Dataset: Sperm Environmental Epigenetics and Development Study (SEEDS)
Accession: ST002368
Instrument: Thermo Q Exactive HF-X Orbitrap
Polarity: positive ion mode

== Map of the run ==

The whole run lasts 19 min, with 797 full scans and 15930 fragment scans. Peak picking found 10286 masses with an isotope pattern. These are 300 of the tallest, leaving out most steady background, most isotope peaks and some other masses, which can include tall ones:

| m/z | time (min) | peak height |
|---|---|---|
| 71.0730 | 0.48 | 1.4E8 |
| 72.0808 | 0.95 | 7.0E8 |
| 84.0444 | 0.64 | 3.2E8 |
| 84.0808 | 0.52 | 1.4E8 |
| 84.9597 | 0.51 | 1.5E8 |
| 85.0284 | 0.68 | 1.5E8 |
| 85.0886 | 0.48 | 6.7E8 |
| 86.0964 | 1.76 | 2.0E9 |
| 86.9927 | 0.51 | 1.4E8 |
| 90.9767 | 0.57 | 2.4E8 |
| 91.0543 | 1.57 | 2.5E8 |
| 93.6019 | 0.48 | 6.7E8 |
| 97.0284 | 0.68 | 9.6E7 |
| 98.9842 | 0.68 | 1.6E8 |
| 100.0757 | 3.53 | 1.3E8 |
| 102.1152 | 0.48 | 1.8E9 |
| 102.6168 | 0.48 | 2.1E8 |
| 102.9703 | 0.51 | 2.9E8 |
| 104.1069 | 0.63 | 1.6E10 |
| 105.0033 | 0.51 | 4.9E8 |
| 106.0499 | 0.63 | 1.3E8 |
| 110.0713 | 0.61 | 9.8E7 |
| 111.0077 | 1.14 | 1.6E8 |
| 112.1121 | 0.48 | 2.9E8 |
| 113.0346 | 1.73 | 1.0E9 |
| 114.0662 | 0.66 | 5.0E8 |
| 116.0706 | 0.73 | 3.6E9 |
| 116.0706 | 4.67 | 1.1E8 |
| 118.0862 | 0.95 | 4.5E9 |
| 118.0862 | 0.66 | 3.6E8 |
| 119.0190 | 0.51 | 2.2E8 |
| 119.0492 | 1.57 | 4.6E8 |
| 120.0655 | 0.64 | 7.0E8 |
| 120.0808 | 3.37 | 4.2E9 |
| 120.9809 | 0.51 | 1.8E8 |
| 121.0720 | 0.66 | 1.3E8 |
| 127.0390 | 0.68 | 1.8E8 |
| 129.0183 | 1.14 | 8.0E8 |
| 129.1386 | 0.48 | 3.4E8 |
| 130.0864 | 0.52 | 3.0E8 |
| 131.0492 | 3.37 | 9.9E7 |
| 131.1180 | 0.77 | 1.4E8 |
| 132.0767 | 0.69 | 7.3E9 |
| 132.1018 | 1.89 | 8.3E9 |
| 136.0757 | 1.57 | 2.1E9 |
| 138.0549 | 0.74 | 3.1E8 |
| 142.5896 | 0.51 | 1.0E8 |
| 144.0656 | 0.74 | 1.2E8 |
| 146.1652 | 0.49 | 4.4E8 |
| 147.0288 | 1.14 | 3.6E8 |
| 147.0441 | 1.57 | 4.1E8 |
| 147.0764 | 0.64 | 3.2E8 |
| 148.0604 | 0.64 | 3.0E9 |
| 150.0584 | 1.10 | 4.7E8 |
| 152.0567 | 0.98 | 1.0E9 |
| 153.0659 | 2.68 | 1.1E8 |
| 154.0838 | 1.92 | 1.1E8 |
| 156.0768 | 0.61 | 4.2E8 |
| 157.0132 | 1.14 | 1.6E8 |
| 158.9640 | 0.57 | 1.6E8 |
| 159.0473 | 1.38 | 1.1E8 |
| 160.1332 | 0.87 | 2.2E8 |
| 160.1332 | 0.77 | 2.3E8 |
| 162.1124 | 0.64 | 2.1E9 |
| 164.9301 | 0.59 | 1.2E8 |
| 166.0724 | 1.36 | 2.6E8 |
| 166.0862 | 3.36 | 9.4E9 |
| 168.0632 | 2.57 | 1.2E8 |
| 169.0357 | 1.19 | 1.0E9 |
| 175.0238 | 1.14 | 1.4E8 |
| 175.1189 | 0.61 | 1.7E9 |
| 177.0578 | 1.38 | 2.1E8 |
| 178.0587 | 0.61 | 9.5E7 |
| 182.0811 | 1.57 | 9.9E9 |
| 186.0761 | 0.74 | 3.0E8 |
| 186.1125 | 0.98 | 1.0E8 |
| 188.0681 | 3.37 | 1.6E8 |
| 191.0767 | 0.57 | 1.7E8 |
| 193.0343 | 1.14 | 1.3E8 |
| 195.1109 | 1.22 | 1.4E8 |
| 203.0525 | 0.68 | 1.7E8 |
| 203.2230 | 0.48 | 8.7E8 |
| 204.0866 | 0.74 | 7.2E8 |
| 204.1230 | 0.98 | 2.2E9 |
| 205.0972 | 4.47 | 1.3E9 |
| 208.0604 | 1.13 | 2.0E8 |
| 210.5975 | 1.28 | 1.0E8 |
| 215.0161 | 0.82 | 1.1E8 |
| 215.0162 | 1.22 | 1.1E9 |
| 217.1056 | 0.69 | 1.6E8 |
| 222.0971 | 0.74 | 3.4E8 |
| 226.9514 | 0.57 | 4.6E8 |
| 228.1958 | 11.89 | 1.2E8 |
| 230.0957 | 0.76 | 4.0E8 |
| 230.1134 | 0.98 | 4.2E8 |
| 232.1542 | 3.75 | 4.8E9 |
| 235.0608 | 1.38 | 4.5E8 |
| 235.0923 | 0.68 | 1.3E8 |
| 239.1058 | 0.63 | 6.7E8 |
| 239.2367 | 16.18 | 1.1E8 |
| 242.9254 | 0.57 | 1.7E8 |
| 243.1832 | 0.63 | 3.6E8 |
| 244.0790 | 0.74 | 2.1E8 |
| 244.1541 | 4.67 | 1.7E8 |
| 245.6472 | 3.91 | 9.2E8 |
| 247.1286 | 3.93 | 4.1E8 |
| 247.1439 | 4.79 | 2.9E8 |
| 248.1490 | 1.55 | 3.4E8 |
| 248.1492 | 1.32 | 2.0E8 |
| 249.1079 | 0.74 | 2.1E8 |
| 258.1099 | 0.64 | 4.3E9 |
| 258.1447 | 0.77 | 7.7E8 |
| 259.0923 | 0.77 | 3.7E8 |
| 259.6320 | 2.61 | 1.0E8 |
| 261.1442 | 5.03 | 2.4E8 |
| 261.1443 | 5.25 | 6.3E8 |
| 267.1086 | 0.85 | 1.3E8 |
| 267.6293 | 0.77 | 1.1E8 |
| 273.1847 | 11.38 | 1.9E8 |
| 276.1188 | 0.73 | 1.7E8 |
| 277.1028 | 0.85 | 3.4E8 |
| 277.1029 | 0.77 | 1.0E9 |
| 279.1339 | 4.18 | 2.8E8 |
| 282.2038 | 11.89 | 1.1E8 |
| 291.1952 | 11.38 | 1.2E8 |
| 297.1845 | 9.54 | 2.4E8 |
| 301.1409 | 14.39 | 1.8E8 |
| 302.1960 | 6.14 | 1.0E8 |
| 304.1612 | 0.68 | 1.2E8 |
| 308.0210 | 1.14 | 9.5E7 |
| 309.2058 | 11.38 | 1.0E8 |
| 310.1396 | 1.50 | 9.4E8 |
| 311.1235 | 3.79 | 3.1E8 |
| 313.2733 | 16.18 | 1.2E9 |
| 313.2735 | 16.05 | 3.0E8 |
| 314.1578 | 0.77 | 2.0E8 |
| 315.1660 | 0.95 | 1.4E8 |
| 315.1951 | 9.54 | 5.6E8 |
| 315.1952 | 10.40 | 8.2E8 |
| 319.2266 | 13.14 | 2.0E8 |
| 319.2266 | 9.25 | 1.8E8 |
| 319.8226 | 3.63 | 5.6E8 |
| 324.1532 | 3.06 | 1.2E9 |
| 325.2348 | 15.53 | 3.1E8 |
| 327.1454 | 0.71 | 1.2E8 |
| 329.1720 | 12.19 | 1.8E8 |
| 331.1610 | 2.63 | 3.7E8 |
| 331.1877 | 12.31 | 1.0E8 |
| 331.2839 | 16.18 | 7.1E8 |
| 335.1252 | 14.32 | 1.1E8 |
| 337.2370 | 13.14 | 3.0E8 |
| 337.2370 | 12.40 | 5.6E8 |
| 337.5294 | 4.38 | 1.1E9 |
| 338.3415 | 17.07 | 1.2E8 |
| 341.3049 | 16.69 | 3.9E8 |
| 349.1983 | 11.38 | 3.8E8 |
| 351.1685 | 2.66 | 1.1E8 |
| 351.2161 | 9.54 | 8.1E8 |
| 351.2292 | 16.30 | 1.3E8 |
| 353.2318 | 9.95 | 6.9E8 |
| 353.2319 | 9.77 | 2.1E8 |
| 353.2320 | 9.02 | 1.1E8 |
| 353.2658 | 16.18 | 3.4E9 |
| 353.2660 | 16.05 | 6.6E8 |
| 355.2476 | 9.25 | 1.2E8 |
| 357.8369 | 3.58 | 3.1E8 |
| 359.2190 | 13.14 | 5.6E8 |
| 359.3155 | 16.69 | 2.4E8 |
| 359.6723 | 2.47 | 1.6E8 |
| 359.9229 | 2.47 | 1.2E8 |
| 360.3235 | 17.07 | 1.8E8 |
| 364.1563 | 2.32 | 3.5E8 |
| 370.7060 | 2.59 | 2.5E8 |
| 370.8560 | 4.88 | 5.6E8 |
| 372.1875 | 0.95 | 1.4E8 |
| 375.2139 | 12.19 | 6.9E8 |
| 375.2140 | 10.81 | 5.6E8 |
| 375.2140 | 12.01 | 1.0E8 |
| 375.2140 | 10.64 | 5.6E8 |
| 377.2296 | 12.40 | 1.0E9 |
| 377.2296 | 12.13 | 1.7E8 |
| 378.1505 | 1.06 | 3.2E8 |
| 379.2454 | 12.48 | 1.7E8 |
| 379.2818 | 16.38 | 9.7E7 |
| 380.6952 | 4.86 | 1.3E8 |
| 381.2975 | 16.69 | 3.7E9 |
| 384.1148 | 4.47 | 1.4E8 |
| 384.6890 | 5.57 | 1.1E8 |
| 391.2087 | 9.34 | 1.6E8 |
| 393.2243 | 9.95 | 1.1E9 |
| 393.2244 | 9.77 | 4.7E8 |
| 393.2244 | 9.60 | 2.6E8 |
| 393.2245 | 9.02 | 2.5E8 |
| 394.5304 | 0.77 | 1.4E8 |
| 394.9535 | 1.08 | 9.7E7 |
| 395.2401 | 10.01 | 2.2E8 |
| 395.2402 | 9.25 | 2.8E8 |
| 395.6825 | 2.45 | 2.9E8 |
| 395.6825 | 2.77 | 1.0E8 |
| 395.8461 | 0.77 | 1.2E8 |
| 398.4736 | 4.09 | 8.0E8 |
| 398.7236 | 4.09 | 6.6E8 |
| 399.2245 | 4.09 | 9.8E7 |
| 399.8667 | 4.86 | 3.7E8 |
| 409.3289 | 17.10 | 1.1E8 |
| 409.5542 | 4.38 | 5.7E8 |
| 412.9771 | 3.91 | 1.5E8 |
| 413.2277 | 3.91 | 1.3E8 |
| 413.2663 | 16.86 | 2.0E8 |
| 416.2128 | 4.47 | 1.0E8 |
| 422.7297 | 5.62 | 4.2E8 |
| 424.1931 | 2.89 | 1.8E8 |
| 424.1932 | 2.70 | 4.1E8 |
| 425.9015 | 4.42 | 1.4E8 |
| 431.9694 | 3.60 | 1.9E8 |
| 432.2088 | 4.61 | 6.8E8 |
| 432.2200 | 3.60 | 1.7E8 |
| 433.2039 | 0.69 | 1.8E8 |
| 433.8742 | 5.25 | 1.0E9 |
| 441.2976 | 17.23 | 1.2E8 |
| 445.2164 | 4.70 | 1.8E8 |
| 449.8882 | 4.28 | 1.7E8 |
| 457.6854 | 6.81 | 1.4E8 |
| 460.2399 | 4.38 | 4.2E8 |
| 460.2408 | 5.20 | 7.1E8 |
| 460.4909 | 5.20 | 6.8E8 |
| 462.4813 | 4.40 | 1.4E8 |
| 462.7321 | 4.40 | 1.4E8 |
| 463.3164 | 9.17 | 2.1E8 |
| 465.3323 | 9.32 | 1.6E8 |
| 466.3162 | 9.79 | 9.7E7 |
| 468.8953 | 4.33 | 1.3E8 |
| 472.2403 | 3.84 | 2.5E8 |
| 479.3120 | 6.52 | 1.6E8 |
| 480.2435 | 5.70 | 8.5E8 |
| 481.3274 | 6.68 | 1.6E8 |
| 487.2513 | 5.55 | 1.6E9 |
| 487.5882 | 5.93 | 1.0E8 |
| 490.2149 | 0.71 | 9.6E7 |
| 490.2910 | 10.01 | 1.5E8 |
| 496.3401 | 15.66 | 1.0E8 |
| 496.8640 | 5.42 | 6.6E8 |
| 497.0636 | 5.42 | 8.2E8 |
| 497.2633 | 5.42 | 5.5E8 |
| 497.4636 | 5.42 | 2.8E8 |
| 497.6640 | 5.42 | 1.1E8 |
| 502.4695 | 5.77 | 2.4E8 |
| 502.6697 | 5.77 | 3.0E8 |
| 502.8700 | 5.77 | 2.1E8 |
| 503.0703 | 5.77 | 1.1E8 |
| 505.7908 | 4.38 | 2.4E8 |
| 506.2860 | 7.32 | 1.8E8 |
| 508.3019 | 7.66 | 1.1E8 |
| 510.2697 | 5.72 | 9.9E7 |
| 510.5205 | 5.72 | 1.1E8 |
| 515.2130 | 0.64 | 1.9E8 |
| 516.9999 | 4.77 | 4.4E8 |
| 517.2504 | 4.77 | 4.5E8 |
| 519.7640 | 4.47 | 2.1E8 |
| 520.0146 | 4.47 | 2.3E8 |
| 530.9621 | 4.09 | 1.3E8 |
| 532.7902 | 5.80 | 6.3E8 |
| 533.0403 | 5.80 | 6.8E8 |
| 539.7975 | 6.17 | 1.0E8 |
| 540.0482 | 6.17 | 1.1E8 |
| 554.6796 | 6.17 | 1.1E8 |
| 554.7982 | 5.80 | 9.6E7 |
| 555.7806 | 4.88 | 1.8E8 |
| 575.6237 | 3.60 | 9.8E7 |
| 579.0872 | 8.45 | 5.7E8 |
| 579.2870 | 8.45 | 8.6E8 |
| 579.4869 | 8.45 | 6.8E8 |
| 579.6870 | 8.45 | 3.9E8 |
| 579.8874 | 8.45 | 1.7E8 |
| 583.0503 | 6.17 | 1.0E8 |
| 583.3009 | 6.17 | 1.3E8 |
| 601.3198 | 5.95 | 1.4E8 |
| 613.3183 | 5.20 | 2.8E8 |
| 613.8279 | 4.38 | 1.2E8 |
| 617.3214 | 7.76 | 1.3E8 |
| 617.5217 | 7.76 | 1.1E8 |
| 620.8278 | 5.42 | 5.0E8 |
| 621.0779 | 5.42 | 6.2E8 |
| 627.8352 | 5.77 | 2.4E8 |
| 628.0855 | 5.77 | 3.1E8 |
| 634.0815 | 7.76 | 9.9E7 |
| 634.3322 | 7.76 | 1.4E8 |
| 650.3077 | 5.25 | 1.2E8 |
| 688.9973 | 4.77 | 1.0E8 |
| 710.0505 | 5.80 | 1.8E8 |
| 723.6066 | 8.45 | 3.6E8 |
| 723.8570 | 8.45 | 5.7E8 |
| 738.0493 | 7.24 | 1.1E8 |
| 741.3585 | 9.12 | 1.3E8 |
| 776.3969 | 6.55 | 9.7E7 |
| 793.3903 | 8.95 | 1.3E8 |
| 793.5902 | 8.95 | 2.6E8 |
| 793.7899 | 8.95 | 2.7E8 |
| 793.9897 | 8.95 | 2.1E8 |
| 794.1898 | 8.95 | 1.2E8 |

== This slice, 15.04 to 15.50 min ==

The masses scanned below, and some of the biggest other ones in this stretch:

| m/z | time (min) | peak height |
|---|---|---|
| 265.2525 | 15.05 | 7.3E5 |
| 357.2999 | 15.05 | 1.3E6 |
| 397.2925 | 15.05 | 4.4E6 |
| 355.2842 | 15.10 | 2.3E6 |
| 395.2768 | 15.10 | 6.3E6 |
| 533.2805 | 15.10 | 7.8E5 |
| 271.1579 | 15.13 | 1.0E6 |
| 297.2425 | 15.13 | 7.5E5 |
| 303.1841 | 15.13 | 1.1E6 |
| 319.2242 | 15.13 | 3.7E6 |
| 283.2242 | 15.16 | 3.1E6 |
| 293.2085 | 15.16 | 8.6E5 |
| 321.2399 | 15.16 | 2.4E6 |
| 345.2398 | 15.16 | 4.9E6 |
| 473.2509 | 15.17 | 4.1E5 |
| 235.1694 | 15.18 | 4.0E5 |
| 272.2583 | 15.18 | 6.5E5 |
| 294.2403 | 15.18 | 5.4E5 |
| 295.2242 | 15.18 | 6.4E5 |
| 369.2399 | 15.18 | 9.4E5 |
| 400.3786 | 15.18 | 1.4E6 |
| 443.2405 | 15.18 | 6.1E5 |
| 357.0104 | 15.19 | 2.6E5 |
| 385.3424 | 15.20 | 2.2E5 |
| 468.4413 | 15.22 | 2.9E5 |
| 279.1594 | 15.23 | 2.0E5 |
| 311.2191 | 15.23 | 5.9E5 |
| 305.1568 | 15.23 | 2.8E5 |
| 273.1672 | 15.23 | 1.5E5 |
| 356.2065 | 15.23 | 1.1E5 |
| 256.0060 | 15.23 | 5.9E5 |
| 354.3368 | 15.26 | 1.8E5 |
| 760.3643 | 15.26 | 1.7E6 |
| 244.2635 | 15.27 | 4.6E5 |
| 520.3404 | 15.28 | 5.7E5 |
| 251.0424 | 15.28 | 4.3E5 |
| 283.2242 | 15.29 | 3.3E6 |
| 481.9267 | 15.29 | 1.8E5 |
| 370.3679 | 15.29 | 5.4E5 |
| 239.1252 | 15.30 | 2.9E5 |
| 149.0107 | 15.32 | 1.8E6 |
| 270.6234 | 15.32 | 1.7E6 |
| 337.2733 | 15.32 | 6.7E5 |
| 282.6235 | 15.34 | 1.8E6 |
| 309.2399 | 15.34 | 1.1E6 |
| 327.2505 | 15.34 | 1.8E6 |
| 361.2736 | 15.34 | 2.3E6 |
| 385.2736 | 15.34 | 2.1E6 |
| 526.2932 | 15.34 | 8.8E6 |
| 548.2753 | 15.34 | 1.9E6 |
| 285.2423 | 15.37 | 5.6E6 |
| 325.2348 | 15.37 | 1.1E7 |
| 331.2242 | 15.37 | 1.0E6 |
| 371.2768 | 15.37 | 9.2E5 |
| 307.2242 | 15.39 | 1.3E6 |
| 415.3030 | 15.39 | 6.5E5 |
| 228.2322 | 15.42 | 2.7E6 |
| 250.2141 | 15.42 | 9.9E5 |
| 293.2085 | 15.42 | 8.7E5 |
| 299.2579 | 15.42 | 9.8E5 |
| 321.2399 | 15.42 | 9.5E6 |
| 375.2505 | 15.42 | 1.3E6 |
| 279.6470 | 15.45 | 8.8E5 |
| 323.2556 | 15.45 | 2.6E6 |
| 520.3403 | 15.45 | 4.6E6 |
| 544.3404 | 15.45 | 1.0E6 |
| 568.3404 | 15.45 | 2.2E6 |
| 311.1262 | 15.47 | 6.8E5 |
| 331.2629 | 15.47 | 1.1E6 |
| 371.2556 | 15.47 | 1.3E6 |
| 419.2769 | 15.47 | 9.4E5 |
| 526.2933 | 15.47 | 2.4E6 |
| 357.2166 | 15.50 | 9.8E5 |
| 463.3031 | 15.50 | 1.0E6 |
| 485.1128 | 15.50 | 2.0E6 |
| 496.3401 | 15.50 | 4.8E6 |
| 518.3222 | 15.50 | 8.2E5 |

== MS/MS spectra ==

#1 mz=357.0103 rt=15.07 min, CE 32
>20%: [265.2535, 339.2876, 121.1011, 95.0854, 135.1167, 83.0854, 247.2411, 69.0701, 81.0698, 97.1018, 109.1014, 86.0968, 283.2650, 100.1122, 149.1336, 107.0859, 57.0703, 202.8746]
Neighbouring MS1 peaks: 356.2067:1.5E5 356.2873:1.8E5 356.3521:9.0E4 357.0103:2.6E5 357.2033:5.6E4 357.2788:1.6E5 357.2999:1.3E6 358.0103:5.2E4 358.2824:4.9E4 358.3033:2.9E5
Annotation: Fragments with one fitting formula: 135.1167 C10H15+, 121.1011 C9H13+, 95.0854 C7H11+, 83.0854 C6H11+, 69.0701 C5H9+. No confident formula. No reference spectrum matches. The spectrum may be mixed.

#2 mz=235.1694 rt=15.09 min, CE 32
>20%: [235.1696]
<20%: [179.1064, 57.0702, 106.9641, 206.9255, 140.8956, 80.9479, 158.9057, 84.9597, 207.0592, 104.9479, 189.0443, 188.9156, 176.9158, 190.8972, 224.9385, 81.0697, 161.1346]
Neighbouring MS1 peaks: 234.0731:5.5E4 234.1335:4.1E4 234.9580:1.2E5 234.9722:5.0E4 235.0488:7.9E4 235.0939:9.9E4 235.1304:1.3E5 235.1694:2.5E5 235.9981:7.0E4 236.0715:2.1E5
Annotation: Mass differences fit C4H8 to 179.1064. Assigned ions: 179.1064 C11H15O2+, 81.0697 C6H9+, 57.0702 C4H9+. The ion is C15H23O2+. The spectrum may be mixed.

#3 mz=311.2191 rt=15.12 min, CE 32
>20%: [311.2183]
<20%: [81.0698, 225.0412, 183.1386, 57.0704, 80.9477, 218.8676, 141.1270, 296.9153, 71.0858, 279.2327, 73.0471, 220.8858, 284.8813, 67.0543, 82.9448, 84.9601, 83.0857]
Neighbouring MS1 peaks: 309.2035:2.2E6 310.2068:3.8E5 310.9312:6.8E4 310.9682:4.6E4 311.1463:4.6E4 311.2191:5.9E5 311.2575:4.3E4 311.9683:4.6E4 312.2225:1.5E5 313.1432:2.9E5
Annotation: Best ion formula, uncertain: C16H32NaO4+. A better scan would help confirm this.

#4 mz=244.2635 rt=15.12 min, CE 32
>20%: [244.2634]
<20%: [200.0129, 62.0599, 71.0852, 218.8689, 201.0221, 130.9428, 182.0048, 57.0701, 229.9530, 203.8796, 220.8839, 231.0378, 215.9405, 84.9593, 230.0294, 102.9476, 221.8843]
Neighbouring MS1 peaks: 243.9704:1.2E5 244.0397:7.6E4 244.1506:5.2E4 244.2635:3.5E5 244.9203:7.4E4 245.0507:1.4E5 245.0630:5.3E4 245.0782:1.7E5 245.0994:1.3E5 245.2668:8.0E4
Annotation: Likely formula C15H33NO ([M+H]+, ion C15H34NO+). The spectrum may be mixed.

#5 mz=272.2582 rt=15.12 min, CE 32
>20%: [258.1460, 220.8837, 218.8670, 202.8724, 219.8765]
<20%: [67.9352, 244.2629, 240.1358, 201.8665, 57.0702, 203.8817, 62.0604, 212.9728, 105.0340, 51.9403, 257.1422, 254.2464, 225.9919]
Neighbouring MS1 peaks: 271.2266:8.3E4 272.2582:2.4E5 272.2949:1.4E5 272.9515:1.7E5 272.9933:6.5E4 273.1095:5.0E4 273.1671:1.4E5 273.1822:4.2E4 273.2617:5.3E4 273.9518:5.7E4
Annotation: Assigned ions: 244.2629 C15H34NO+, 62.0604 C2H8NO+, 57.0702 C4H9+. Best ion formula, uncertain: C16H34NO2+. Much of the strong signal is not assigned to this ion. The spectrum may be mixed.

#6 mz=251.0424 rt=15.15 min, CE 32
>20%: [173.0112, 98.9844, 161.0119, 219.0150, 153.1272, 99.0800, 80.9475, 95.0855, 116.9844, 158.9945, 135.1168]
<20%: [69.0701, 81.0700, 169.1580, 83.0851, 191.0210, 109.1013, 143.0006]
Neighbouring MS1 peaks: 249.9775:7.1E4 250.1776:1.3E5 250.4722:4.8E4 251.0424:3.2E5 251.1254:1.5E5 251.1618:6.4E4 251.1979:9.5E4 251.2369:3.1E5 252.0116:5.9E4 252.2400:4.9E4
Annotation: Fragments with one fitting formula: 69.0701 C5H9+. No confident formula. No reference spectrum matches. The spectrum may be mixed.

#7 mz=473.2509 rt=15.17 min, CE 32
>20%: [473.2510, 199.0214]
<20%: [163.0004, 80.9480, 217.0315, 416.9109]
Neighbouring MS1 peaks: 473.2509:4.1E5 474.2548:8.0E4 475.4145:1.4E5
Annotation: Assigned ions: 217.0315 C6H10NaO7+, 199.0214 C6H8NaO6+, 163.0004 C6H4NaO4+. Likely formula C25H38O7 ([M+Na]+, ion C25H38NaO7+).
Possible structures for C25H38O7 [M+Na]+ (probability):
0.50 CC12C=CCC1C1CCC3CC(OC4OC(C(=O)O)C(O)C(O)C4O)CCC3(C)C1CC2
0.50 not listed

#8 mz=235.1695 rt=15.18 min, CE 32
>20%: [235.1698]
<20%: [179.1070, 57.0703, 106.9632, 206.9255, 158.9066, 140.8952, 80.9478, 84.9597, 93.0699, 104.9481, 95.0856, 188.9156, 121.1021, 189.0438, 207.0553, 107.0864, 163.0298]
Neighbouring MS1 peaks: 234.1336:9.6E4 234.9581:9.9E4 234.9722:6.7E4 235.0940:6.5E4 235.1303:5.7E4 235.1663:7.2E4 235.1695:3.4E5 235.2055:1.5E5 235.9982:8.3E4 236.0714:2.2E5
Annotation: Mass differences fit C4H8 to 179.1070. Fragments: 179.1070 C11H15O2+, 57.0703 C4H9+. The ion is C15H23O2+. The spectrum may be mixed.

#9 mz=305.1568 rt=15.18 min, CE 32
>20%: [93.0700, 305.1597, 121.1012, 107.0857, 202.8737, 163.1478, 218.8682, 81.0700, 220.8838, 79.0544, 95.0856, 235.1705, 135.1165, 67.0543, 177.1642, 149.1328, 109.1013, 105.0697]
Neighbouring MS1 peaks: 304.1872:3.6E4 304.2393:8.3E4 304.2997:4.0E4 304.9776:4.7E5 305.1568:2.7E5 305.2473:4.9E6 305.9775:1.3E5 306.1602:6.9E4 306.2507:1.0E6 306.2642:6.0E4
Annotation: Best ion formula, uncertain: C18H25O2S+. A better scan would help confirm this. The spectrum may be mixed.

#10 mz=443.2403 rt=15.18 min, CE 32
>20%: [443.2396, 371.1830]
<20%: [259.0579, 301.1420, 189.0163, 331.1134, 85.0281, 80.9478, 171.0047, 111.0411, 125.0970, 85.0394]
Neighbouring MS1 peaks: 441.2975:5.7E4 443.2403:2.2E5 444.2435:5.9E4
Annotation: Assigned product ions: 371.1830 C20H28NaO5+, 301.1420 C16H22NaO4+, 259.0579 C12H12NaO5+, 189.0163 C8H6NaO4+, 111.0411 C4H8NaO2+, 85.0281 C4H5O2+. Likely formula C24H36O6 ([M+Na]+, ion C24H36NaO6+).

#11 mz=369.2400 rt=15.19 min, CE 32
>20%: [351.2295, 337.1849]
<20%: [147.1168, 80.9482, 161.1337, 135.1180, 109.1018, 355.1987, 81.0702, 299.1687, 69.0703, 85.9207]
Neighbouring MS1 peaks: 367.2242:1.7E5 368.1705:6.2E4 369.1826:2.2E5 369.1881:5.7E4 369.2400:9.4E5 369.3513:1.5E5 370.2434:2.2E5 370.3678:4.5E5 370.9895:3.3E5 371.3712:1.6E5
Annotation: Mass differences fit H2O to 351.2295. Candidate ion formulas, none certain: C17H38O6P+, score 0.60; C22H34NaO3+, score 0.18. Top candidate: [M+H]+ of C17H37O6P. If C17H38O6P+: peaks explained: 351.2295 C17H36O5P+, 147.1168 C11H15+, 109.1018 C8H13+, 81.0702 C6H9+. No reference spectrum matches.

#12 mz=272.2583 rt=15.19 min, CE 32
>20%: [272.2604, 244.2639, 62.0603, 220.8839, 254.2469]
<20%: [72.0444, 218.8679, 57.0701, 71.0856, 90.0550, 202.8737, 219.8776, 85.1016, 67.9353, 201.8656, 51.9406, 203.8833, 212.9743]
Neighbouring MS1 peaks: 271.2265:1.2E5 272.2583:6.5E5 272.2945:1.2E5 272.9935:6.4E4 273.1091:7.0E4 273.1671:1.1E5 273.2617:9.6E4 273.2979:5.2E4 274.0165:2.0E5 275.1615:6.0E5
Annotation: Fragments are those of a N-acylethanolamine. Mass fits NAE 14:0, C16H33NO2, as [M+H]+. The spectrum gives chain length, not branching or attachment site.

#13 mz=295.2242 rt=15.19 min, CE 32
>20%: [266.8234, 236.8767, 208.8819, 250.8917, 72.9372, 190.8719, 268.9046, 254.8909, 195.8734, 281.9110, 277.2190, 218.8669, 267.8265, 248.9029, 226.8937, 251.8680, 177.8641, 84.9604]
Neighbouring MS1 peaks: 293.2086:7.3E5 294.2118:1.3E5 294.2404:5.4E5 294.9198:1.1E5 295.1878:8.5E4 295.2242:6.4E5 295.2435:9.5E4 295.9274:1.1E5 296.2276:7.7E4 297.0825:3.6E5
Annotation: No confident formula. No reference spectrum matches.

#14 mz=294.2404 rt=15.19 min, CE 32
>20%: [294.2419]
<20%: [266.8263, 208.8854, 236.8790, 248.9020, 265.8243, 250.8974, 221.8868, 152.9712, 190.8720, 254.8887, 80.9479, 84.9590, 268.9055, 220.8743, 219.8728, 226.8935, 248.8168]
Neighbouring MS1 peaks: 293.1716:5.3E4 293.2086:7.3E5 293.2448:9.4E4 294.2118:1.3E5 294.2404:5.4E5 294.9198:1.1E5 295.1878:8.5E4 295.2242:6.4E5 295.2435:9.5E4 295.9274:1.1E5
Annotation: Appears at about the same time as scan 12, and the two masses fit one molecule, C16H33NO2, as [M+H]+ there and [M+Na]+ here. So this ion is probably C16H33NNaO2+.

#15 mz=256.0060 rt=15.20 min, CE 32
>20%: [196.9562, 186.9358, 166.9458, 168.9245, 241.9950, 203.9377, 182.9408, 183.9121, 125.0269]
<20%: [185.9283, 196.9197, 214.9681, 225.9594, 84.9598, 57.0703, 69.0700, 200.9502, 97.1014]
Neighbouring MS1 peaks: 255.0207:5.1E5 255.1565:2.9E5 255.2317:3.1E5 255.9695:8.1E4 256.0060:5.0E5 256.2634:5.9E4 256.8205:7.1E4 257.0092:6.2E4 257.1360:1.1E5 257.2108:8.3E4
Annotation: Reads as inorganic or metal-containing ion.

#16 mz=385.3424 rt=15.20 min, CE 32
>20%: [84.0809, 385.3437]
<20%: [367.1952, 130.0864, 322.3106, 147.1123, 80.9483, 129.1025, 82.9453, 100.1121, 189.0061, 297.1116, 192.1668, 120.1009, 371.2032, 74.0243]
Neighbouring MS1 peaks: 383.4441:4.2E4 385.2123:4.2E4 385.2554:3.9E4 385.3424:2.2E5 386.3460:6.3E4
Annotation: Assigned ions: 322.3106 C21H40NO+, 130.0864 C6H12NO2+, 84.0809 C5H10N+. Likely formula C22H44N2O3 ([M+H]+, ion C22H45N2O3+). Class: Carboxylic acids and derivatives.
Possible structures for C22H44N2O3 [M+H]+ (probability):
0.18 2-amino-6-(hexadecanoylamino)hexanoic acid, CCCCCCCCCCCCCCCC(=O)NCCCCC(N)C(=O)O
0.12 Lys-C16:0, CCCCCCCCCCCCCCCC(=O)NC(CCCCN)C(=O)O
0.70 not listed

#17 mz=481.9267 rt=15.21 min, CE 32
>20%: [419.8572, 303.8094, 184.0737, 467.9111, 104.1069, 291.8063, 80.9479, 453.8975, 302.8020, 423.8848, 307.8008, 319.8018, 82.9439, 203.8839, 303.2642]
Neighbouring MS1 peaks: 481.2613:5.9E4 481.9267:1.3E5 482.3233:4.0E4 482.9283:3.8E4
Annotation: Reads as inorganic or metal-containing ion.

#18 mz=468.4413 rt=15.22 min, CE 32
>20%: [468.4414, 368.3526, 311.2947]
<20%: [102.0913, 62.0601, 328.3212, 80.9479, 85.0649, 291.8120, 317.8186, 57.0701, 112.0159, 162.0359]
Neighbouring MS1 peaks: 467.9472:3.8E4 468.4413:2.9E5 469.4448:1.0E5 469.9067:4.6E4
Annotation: Fragment formulas: 368.3526 C23H46NO2+, 311.2947 C20H39O2+, 102.0913 C5H12NO+. [M+H]+ of C29H57NO3; probably CCCCCCCCCCCCCCCCCC(=O)OCCN1C(C)(C)CC(O)CC1(C)C or a near isomer.

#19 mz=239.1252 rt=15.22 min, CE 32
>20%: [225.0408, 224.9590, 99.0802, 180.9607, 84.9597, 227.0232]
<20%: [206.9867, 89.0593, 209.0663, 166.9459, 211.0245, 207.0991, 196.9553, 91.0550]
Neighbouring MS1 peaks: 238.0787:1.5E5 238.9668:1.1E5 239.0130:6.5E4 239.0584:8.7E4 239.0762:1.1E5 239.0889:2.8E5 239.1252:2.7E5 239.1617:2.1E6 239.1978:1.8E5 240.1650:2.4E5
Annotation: Reads as metal adduct ion. The spectrum may be mixed.

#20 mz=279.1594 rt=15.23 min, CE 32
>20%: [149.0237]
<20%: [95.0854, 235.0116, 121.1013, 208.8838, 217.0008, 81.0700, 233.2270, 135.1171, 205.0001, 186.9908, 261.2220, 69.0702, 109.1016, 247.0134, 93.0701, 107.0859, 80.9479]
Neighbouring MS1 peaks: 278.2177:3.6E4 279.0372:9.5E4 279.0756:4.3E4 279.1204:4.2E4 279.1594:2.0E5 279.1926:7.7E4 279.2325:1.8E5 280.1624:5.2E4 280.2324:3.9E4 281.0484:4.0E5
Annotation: Fragments: 149.0237 C8H5O3+, 121.1013 C9H13+, 95.0854 C7H11+, 81.0700 C6H9+. The ion is C16H23O4+.
Possible structures for C16H22O4 [M+H]+ (probability):
0.07 Dibutyl phthalate, CCCCOC(=O)c1ccccc1C(=O)OCCCC
0.04 Diisobutyl phthalate, CC(C)COC(=O)c1ccccc1C(=O)OCC(C)C
0.89 not listed

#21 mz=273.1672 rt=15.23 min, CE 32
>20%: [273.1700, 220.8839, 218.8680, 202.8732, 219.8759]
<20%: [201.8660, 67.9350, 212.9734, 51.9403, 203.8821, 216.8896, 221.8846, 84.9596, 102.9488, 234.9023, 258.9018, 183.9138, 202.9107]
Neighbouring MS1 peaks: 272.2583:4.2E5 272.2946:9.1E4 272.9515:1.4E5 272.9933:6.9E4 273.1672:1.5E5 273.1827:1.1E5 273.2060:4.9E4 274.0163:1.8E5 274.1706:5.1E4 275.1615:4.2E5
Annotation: Reads as inorganic or metal-containing ion. The spectrum may be mixed.

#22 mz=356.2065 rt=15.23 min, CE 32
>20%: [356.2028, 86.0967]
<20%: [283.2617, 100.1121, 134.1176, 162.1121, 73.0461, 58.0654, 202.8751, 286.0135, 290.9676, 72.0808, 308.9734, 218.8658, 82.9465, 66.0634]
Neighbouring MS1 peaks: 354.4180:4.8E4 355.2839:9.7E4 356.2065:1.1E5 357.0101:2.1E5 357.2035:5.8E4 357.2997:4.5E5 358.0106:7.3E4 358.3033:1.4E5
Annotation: Fragments with one fitting formula: 134.1176 C6H16NO2+, 100.1121 C6H14N+, 86.0967 C5H12N+, 72.0808 C4H10N+, 58.0654 C3H8N+. Possible markers: 86.0967 (leucine or isoleucine immonium). No confident formula. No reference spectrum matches.

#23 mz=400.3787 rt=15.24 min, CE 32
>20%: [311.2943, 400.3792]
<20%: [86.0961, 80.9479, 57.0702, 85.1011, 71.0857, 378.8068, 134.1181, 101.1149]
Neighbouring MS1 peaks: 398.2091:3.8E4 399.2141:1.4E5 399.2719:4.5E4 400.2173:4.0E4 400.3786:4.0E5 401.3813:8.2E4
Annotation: Likely formula C24H50NO3 ([M]+, ion C24H50NO3+).
Possible structures for C24H50NO3 [M]+ (probability):
0.49 2-hydroxyethyl-dimethyl-(2-octadecanoyloxyethyl)azanium, CCCCCCCCCCCCCCCCCC(=O)OCC[N+](C)(C)CCO
0.51 not listed

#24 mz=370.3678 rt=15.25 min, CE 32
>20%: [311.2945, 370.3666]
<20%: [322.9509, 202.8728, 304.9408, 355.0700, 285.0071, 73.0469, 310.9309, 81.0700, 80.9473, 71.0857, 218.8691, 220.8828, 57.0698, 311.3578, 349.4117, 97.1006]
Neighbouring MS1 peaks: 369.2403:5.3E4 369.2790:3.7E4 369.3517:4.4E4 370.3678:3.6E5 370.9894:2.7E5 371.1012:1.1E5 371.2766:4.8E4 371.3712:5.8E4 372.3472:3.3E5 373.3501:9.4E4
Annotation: Likely formula C23H48NO2 ([M]+, ion C23H48NO2+).
Possible structures for C23H48NO2 [M]+ (probability):
0.62 Choline stearate, CCCCCCCCCCCCCCCCCC(=O)OCC[N+](C)(C)C
0.38 not listed

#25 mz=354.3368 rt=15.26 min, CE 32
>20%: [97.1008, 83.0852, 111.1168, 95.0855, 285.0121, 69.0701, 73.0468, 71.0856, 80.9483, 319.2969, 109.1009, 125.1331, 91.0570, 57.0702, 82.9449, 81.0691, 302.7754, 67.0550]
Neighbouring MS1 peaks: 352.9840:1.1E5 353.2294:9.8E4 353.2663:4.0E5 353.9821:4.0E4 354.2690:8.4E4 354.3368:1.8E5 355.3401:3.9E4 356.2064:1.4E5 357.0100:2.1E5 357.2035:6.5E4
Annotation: Peaks explained: 111.1168 C8H15+, 97.1008 C7H13+, 83.0852 C6H11+. The ion is C22H44NO2+.
Possible structures for C22H40O2 [M+NH4]+ (probability):
0.21 [(E)-nonadec-8-enyl] prop-2-enoate, C=CC(=O)OCCCCCCCC=CCCCCCCCCCC
0.79 not listed

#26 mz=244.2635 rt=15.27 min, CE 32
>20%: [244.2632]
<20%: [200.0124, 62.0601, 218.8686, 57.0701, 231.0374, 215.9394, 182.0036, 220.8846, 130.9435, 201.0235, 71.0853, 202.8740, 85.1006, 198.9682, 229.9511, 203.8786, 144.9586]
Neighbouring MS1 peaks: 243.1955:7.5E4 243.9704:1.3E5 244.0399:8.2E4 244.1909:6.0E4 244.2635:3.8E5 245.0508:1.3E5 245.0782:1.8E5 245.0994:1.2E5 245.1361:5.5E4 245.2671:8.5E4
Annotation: Fragments: 71.0853 C5H11+, 62.0601 C2H8NO+, 57.0701 C4H9+. Likely formula C15H33NO ([M+H]+, ion C15H34NO+).

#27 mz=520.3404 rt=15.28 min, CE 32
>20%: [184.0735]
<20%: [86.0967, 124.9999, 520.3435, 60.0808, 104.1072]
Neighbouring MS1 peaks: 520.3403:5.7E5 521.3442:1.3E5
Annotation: Peaks explained: 184.0735 C5H15NO4P+, 124.9999 C2H6O4P+, 86.0967 C5H12N+. Likely formula C26H50NO7P ([M+H]+, ion C26H51NO7P+). Class: Glycerophospholipids.

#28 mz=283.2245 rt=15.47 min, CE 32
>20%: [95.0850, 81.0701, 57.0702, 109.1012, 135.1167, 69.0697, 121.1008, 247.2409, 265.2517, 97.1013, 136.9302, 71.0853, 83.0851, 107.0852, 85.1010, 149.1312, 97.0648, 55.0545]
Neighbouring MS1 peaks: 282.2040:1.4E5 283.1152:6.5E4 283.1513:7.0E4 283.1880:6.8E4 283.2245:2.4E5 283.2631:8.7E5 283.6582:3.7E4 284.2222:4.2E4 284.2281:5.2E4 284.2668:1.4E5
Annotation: Fragments with one fitting formula: 121.1008 C9H13+, 95.0850 C7H11+, 81.0701 C6H9+, 69.0697 C5H9+, 57.0702 C4H9+. No confident formula. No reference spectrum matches. The spectrum may be mixed.

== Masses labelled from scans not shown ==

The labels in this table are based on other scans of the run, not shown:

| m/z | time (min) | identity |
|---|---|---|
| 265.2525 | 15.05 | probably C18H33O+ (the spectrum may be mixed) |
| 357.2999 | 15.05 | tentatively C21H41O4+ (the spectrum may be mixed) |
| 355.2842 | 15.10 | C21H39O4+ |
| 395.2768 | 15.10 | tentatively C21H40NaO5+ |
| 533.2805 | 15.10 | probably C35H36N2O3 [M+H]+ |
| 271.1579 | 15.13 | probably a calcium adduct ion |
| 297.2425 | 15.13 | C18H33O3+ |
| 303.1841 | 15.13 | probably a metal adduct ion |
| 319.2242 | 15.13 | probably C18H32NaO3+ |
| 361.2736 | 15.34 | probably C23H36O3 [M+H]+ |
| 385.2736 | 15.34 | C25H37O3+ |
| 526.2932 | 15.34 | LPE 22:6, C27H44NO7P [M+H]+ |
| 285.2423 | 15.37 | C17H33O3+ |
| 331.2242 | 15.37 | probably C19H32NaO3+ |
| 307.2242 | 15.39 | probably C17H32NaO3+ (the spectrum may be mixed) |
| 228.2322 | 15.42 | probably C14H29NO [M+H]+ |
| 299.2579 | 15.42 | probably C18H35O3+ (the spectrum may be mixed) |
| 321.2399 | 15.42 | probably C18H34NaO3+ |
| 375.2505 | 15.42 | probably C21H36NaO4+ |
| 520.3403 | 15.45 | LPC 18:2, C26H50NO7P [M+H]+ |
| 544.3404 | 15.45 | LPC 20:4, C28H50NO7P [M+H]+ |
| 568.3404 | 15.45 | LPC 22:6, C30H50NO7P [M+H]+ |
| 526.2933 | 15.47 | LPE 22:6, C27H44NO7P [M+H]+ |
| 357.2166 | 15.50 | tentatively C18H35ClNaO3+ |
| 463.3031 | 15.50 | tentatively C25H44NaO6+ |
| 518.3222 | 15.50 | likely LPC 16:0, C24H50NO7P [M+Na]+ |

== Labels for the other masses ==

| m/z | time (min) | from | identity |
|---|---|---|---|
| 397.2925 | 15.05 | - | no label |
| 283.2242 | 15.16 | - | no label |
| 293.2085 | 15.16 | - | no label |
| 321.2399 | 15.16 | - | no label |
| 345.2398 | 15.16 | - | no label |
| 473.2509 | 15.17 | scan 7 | probably C25H38O7 [M+Na]+ |
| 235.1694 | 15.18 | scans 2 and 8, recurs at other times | probably C15H23O2+ (the spectrum may be mixed) (perhaps background, or a peak's tail) |
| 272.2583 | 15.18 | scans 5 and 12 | NAE 14:0, C16H33NO2 [M+H]+ |
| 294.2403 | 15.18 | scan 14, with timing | probably [M+Na]+ of the molecule that gives 272.2583 (NAE 14:0) |
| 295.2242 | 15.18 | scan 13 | no label |
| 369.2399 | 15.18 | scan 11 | no label |
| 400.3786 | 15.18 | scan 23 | probably C24H50NO3 [M]+ |
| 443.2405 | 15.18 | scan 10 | probably C24H36O6 [M+Na]+ |
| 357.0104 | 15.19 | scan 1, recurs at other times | no label (perhaps background, or a peak's tail) |
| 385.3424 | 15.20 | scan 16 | probably C22H44N2O3 [M+H]+ |
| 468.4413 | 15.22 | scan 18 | likely CCCCCCCCCCCCCCCCCC(=O)OCCN1C(C)(C)CC(O)CC1(C)C or an isomer, C29H57NO3 [M+H]+, usually a lab contaminant |
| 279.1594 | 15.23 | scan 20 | C16H23O4+ |
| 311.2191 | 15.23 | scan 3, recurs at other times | tentatively C16H32NaO4+ (perhaps background, or a peak's tail) |
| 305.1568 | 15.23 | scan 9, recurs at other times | tentatively C18H25O2S+ (the spectrum may be mixed) (perhaps background, or a peak's tail) |
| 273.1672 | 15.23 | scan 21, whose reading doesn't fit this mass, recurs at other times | no label (perhaps background, or a peak's tail) |
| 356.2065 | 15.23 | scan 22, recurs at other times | no label (perhaps background, or a peak's tail) |
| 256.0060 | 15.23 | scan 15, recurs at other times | probably an inorganic or metal-containing ion (perhaps background, or a peak's tail) |
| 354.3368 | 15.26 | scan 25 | C22H44NO2+ |
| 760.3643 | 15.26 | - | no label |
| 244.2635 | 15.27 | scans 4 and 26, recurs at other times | probably C15H33NO [M+H]+ (the spectrum may be mixed) (perhaps background, or a peak's tail) |
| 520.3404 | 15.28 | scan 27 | probably C26H50NO7P [M+H]+ |
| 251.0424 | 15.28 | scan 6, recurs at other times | no label (perhaps background, or a peak's tail) |
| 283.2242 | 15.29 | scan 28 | no label |
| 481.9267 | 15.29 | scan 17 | probably an inorganic or metal-containing ion |
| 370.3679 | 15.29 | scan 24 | probably C23H48NO2 [M]+ |
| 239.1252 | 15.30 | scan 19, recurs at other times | probably a metal adduct ion (perhaps background, or a peak's tail) |
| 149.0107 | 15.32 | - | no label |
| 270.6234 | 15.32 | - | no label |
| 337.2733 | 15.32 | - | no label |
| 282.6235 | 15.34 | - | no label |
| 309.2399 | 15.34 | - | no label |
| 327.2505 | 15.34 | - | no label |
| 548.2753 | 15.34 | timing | probably [M+Na]+ of the molecule that gives 526.2932 (LPE 22:6) |
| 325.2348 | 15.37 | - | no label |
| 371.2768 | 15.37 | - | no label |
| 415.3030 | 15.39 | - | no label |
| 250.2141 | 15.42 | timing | probably [M+Na]+ of the molecule that gives 228.2322 (C14H29NO) |
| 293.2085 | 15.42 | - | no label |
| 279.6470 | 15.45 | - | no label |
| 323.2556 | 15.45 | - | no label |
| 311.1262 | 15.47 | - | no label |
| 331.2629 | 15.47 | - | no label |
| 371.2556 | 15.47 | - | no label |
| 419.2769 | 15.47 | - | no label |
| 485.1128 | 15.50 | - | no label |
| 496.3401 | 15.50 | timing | probably [M+H]+ of the molecule that gives 518.3222 (likely LPC 16:0) |

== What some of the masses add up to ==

- At 15.18 min, 2 masses probably come from one molecule, NAE 14:0 (C16H33NO2): 272.2583 [M+H]+ and 294.2403 [M+Na]+.
- At 15.34 min, 2 masses probably come from one molecule, LPE 22:6 (C27H44NO7P): 526.2932 [M+H]+ and 548.2753 [M+Na]+.
- At 15.42 min, 2 masses probably come from one molecule, C14H29NO: 228.2322 [M+H]+ and 250.2141 [M+Na]+.
- At 15.50 min, 2 masses probably come from one molecule, likely LPC 16:0 (C24H50NO7P): 518.3222 [M+Na]+ and 496.3401 [M+H]+.